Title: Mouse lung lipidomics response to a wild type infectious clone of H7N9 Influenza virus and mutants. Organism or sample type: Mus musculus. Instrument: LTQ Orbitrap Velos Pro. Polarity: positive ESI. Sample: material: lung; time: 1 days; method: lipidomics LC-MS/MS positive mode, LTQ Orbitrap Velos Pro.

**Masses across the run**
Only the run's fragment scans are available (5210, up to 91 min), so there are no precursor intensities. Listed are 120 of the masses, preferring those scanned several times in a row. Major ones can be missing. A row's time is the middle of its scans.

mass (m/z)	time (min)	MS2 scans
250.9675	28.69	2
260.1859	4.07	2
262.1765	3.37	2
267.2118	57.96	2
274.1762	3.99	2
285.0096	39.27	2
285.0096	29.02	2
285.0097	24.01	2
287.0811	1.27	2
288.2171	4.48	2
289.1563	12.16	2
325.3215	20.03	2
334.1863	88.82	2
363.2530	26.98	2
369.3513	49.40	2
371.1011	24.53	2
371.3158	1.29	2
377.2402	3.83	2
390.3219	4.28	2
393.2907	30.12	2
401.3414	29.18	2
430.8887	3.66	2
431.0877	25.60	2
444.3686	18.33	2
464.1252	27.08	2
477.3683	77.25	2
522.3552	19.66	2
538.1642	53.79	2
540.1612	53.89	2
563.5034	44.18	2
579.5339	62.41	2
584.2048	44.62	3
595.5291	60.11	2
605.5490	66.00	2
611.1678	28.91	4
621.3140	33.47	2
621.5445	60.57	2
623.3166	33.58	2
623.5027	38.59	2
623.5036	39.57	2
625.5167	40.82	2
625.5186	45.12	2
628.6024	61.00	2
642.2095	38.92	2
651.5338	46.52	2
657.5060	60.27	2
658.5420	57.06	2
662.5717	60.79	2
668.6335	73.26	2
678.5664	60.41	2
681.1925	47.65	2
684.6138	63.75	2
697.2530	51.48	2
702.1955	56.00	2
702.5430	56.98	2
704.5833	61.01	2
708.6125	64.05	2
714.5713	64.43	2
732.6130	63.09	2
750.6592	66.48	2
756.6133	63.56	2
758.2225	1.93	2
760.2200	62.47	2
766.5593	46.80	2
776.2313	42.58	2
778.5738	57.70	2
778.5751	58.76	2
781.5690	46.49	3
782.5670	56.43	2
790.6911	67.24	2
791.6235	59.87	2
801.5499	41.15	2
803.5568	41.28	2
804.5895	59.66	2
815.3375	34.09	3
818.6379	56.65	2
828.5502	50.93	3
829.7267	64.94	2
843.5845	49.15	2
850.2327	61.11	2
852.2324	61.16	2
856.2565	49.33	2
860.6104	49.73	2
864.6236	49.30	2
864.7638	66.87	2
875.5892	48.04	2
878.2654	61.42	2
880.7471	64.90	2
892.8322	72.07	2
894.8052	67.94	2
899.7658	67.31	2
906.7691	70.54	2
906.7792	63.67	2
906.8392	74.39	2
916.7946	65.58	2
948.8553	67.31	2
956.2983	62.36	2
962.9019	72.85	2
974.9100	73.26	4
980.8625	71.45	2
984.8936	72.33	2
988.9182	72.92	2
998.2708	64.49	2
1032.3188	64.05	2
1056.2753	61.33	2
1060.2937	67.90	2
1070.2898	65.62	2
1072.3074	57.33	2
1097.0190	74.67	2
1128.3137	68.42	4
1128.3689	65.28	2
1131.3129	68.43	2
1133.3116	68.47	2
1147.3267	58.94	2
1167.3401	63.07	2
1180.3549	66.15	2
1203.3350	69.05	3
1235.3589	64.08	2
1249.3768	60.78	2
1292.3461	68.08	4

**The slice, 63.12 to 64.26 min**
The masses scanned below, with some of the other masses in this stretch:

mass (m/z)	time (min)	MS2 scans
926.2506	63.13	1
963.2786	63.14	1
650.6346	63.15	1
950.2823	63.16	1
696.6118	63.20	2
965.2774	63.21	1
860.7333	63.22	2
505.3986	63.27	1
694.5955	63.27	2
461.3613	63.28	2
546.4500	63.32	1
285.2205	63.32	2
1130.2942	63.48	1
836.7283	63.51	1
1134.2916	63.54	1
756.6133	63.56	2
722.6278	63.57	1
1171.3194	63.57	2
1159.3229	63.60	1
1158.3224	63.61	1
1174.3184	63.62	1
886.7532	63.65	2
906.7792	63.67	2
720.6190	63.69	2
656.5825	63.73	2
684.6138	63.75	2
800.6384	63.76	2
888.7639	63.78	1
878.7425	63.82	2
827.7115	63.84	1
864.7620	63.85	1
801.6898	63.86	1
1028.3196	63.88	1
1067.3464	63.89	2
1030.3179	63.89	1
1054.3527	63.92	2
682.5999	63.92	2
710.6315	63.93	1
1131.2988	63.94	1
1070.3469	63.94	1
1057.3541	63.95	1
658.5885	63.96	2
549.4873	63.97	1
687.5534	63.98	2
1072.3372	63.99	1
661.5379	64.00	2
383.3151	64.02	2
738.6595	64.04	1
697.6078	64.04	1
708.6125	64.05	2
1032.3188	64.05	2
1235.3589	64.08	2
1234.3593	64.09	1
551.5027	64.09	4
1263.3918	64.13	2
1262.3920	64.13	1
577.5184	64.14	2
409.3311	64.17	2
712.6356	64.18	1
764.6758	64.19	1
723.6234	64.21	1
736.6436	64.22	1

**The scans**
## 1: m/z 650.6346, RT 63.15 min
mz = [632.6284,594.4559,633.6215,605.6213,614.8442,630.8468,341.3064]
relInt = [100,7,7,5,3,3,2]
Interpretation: Best ion formula, uncertain: C42H82NO3+. What was isolated is the M+2 isotope of that ion.

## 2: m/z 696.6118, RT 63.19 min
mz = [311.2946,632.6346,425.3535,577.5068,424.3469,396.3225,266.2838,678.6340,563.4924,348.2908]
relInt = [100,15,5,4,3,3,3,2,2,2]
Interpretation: Formula candidates: C42H82NO6+, score 0.65. The first would be C42H78O6 as [M+NH4]+. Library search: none.

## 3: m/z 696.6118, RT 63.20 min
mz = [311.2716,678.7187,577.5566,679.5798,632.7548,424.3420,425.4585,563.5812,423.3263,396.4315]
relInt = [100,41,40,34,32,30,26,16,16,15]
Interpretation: Best ion formula, uncertain: C42H82NO6+.

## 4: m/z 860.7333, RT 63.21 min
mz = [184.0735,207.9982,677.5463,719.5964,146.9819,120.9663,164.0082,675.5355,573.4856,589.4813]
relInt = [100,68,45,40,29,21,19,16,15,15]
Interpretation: No confident formula. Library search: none.

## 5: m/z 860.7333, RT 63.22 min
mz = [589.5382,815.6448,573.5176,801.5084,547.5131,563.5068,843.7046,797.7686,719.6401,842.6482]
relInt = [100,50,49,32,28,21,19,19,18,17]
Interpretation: Best ion formula, uncertain: C53H98NO7+.

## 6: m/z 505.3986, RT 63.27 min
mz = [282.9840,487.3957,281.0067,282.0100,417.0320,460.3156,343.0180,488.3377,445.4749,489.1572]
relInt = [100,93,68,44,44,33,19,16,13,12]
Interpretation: Likely siloxane background ion. A better scan would help confirm this.

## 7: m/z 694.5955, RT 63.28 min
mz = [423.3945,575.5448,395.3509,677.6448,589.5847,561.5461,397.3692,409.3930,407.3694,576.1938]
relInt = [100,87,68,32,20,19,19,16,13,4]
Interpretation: The ion is C42H80NO6+. Likely class: Glycerolipids. A better scan would help confirm this.
Fragment ions: m/z 575.5448 C41H69N+•; m/z 397.3692 C25H49O3+; m/z 395.3509 C25H47O3+

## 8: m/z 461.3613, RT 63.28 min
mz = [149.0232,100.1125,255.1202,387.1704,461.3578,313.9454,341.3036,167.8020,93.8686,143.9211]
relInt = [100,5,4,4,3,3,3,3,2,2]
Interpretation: Likely formula C29H48O4 ([M+H]+, ion C29H49O4+). Likely class: Benzene and substituted derivatives.
Possible structures for C29H48O4 [M+H]+ (probability): 0.16 1-O-decyl 2-O-undecyl benzene-1,2-dicarboxylate, CCCCCCCCCCCOC(=O)c1ccccc1C(=O)OCCCCCCCCCC; 0.10 2-henicosoxycarbonylbenzoic acid, CCCCCCCCCCCCCCCCCCCCCOC(=O)c1ccccc1C(=O)O; 0.03 2-O-heptan-2-yl 1-O-tetradecyl benzene-1,2-dicarboxylate, CCCCCCCCCCCCCCOC(=O)c1ccccc1C(=O)OC(C)CCCCC; 0.71 other
Fragment ions: m/z 461.3578 C29H49O4+ precursor; m/z 149.0232 C8H5O3+

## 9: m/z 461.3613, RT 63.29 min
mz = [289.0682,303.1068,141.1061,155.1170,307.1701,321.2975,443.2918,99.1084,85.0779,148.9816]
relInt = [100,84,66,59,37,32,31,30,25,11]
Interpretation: The ion is C29H49O4+. A better scan would help confirm this. Much of the strong signal is not assigned to this ion.

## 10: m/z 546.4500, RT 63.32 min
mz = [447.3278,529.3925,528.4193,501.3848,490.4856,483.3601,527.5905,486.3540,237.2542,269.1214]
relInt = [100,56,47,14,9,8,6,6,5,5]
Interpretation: Best ion formula, uncertain: C34H60NO4+. A better scan would help confirm this.

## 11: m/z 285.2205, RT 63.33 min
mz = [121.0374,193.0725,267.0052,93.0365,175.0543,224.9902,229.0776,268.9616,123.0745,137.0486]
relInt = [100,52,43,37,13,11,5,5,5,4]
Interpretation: The ion is C20H29O+. A better scan would help confirm this. Much of the strong signal is not assigned to this ion.

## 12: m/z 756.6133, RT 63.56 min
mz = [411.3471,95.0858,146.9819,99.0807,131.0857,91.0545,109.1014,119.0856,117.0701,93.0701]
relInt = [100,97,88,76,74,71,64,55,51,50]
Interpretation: By mass alone: 131.0857 C10H11+, 119.0856 C9H11+, 117.0701 C9H9+, 109.1014 C8H13+, 99.0807 C6H11O+, 95.0858 C7H11+, 93.0701 C7H9+, 91.0545 C7H7+. Often a marker: 91.0545 (benzyl or tropylium); isomers are possible. No confident formula. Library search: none.

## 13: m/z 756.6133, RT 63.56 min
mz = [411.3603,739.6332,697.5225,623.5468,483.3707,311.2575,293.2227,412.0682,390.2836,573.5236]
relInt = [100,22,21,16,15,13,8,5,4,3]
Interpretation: The ion is C47H82NO6+. A better scan would help confirm this.

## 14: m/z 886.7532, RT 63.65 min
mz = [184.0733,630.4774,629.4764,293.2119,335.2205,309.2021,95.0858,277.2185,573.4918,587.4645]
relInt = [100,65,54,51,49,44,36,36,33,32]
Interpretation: By mass alone: 95.0858 C7H11+. No confident formula. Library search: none.

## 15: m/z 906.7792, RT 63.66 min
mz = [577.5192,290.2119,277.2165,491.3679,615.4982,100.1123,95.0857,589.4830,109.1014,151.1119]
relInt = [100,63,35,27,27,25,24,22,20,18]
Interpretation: By mass alone: 151.1119 C10H15O+, 109.1014 C8H13+, 100.1123 C6H14N+, 95.0857 C7H11+. No confident formula. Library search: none.

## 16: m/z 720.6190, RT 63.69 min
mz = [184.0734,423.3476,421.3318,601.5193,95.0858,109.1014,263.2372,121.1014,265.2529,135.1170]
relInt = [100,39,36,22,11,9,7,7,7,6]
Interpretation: By mass alone: 135.1170 C10H15+, 121.1014 C9H13+, 109.1014 C8H13+, 95.0858 C7H11+. No confident formula. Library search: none.

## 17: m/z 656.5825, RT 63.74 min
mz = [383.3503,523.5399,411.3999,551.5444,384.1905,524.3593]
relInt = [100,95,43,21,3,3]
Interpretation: The ion is C39H78NO6+. A better scan would help confirm this.

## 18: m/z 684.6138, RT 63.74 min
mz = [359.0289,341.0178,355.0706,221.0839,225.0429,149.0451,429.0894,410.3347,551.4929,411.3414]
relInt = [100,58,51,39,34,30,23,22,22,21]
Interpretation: No confident formula. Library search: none.

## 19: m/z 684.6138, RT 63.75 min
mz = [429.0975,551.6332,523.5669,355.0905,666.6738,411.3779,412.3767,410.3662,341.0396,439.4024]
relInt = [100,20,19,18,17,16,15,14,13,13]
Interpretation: Best ion formula, uncertain: C41H82NO6+. Much of the strong signal is not assigned to this ion.

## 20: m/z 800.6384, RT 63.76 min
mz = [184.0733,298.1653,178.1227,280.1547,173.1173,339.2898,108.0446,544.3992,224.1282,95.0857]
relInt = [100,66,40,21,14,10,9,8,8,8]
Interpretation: By mass alone: 108.0446 C6H6NO+, 95.0857 C7H11+. No confident formula. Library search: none.

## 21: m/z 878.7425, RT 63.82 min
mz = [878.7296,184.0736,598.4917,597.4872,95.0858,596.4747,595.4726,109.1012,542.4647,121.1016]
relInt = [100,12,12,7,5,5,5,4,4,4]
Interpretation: By mass alone: 121.1016 C9H13+, 109.1012 C8H13+, 95.0858 C7H11+. No confident formula. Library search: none.

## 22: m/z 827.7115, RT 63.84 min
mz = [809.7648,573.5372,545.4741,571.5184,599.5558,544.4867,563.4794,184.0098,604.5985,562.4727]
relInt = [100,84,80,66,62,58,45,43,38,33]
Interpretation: Best ion formula, uncertain: C53H95O6+. Much of the strong signal is not assigned to this ion.

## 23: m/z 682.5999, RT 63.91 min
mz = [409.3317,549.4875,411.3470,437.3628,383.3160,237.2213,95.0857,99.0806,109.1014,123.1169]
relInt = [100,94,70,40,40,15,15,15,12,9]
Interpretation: [M+NH4]+ of TG 38:1, C41H76O6 (rule-based lipid annotation).
Fragment ions: m/z 549.4875 C35H65O4+; m/z 437.3628 C27H49O4+; m/z 411.3470 C25H47O4+; m/z 409.3317 C25H45O4+; m/z 383.3160 C23H43O4+; m/z 237.2213 C16H29O+; m/z 123.1169 C9H15+; m/z 109.1014 C8H13+; m/z 99.0806 C6H11O+; m/z 95.0857 C7H11+

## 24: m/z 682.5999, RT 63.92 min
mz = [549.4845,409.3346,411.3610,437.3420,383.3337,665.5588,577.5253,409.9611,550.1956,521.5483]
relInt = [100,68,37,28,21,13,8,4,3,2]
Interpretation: The ion is C41H80NO6+. A better scan would help confirm this.

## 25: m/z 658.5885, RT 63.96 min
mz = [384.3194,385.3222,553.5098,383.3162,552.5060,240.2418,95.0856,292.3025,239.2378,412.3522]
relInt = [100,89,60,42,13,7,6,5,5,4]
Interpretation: The ion is C39H78NO6+. What was isolated is the M+2 isotope of that ion.

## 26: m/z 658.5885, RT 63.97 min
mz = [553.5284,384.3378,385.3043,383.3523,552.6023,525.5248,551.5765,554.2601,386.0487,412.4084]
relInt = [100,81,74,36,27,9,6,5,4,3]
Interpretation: Best ion formula, uncertain: C39H78NO6+. What was isolated is the M+2 isotope of that ion.

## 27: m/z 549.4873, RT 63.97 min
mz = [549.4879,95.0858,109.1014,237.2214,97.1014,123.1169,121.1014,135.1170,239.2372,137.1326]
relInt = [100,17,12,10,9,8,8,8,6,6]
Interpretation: The ion is C35H65O4+. Likely class: Glycerolipids.
Fragment ions: m/z 549.4879 C35H65O4+ precursor; m/z 239.2372 C16H31O+; m/z 237.2214 C16H29O+; m/z 137.1326 C10H17+; m/z 135.1170 C10H15+; m/z 123.1169 C9H15+; m/z 121.1014 C9H13+; m/z 109.1014 C8H13+; m/z 97.1014 C7H13+; m/z 95.0858 C7H11+

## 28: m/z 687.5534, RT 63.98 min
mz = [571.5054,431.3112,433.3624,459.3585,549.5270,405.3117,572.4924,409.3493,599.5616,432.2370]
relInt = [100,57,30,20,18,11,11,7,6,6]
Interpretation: Comes out with scan 23, and together they fit one molecule, C41H76O6, as [M+NH4]+ there and [M+Na]+ here. So this ion is probably C41H76NaO6+.
Fragment ions: m/z 599.5616 C37H75O5+ (loss of C4HNaO); m/z 571.5054 C36H68NaO3+; m/z 549.5270 C36H69O3+

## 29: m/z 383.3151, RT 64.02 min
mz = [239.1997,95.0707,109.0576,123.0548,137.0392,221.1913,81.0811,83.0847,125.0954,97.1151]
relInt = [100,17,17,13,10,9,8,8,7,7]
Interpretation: Best ion formula, uncertain: C23H43O4+.
Fragment ions: m/z 239.1997 C15H27O2+; m/z 221.1913 C15H25O+; m/z 125.0954 C8H13O+; m/z 83.0847 C6H11+

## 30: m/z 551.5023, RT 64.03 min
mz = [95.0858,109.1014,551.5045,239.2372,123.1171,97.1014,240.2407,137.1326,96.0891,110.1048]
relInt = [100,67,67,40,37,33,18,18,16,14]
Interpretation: The ion is C35H67O4+. Likely class: Glycerolipids.
Fragment ions: m/z 551.5045 C35H67O4+ precursor; m/z 239.2372 C16H31O+; m/z 137.1326 C10H17+; m/z 123.1171 C9H15+; m/z 109.1014 C8H13+; m/z 97.1014 C7H13+; m/z 95.0858 C7H11+

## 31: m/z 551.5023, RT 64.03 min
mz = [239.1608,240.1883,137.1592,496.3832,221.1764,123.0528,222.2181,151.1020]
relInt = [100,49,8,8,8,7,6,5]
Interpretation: The ion is C35H67O4+. A better scan would help confirm this.

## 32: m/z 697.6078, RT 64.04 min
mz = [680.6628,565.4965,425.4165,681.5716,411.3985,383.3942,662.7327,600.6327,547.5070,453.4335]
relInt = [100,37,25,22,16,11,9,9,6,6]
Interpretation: Best ion formula, uncertain: C41H81N2O6+. This ion alone may not settle the call. Much of the strong signal is not assigned to this ion.

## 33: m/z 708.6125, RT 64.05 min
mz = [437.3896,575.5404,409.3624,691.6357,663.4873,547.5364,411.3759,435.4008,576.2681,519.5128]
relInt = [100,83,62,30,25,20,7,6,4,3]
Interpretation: The ion is C43H82NO6+. A better scan would help confirm this.

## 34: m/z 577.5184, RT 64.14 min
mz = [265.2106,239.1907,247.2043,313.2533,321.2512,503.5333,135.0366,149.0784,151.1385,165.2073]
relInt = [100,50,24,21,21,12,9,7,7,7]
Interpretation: Best ion formula, uncertain: C37H69O4+.

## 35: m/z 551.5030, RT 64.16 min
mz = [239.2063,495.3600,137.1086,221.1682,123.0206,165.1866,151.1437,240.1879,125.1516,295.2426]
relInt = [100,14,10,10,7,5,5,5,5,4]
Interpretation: The ion is C35H67O4+. A better scan would help confirm this.

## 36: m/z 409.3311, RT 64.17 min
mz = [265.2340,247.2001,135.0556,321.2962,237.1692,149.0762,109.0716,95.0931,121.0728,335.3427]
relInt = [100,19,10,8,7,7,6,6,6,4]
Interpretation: The ion is C25H45O4+. A better scan would help confirm this. Much of the strong signal is not assigned to this ion.

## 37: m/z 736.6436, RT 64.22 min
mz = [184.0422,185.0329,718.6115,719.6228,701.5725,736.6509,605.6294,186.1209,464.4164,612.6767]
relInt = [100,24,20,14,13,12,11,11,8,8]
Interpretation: Best ion formula, uncertain: C45H86NO6+. Much of the strong signal is not assigned to this ion.

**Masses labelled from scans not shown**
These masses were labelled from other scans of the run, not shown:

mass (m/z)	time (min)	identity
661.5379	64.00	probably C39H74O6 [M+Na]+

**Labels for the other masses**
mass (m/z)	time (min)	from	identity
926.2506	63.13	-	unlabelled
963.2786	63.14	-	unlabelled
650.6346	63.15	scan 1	perhaps an isotope peak of C42H82NO3+
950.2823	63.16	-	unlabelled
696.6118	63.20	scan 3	tentatively C42H82NO6+
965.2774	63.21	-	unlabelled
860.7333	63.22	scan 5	tentatively C53H98NO7+
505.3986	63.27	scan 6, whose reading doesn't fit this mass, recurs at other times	unlabelled (perhaps background, or a peak's tail)
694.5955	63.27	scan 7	probably C42H80NO6+
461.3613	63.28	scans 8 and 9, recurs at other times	probably C29H48O4 [M+H]+ (perhaps background, or a peak's tail)
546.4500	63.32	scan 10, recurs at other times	tentatively C34H60NO4+ (perhaps background, or a peak's tail)
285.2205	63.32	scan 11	probably C20H29O+ (the spectrum may be mixed)
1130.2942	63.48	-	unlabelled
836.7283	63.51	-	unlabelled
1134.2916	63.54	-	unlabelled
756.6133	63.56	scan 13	probably C47H82NO6+
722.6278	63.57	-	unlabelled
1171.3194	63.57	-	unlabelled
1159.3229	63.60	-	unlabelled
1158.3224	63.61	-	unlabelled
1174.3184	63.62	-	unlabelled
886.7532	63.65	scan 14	unlabelled
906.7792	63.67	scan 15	unlabelled
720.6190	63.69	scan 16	unlabelled
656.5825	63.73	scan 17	probably C39H78NO6+
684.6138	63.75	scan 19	tentatively C41H82NO6+ (the spectrum may be mixed)
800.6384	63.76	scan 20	unlabelled
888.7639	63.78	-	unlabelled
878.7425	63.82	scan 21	unlabelled
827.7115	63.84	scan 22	tentatively C53H95O6+ (the spectrum may be mixed)
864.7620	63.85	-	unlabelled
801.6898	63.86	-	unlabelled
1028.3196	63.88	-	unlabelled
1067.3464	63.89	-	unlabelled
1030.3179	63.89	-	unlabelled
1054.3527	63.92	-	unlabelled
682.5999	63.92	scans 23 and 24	TG 38:1, C41H76O6 [M+NH4]+
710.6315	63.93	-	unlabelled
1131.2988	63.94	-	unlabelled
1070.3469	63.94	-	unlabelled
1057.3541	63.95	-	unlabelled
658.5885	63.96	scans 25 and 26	perhaps an isotope peak of C39H78NO6+
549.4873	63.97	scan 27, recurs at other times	C35H65O4+ (perhaps background, or a peak's tail)
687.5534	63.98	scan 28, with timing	probably [M+Na]+ of the molecule that gives 682.5999 (TG 38:1)
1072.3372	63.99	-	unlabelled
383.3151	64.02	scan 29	tentatively C23H43O4+
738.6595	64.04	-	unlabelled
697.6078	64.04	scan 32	tentatively C41H81N2O6+ (the spectrum may be mixed)
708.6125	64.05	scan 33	probably C43H82NO6+
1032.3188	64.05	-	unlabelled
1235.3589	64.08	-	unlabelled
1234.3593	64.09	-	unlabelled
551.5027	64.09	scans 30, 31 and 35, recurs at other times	C35H67O4+ (perhaps background, or a peak's tail)
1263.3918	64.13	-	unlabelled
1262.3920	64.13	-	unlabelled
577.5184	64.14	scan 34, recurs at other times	tentatively C37H69O4+ (perhaps background, or a peak's tail)
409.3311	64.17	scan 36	probably C25H45O4+ (the spectrum may be mixed)
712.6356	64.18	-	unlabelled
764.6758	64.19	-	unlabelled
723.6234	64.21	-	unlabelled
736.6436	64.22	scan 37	tentatively C45H86NO6+ (the spectrum may be mixed)

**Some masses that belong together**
- At 63.92 min, 2 masses probably come from one molecule, TG 38:1 (C41H76O6): 682.5999 [M+NH4]+ and 687.5534 [M+Na]+.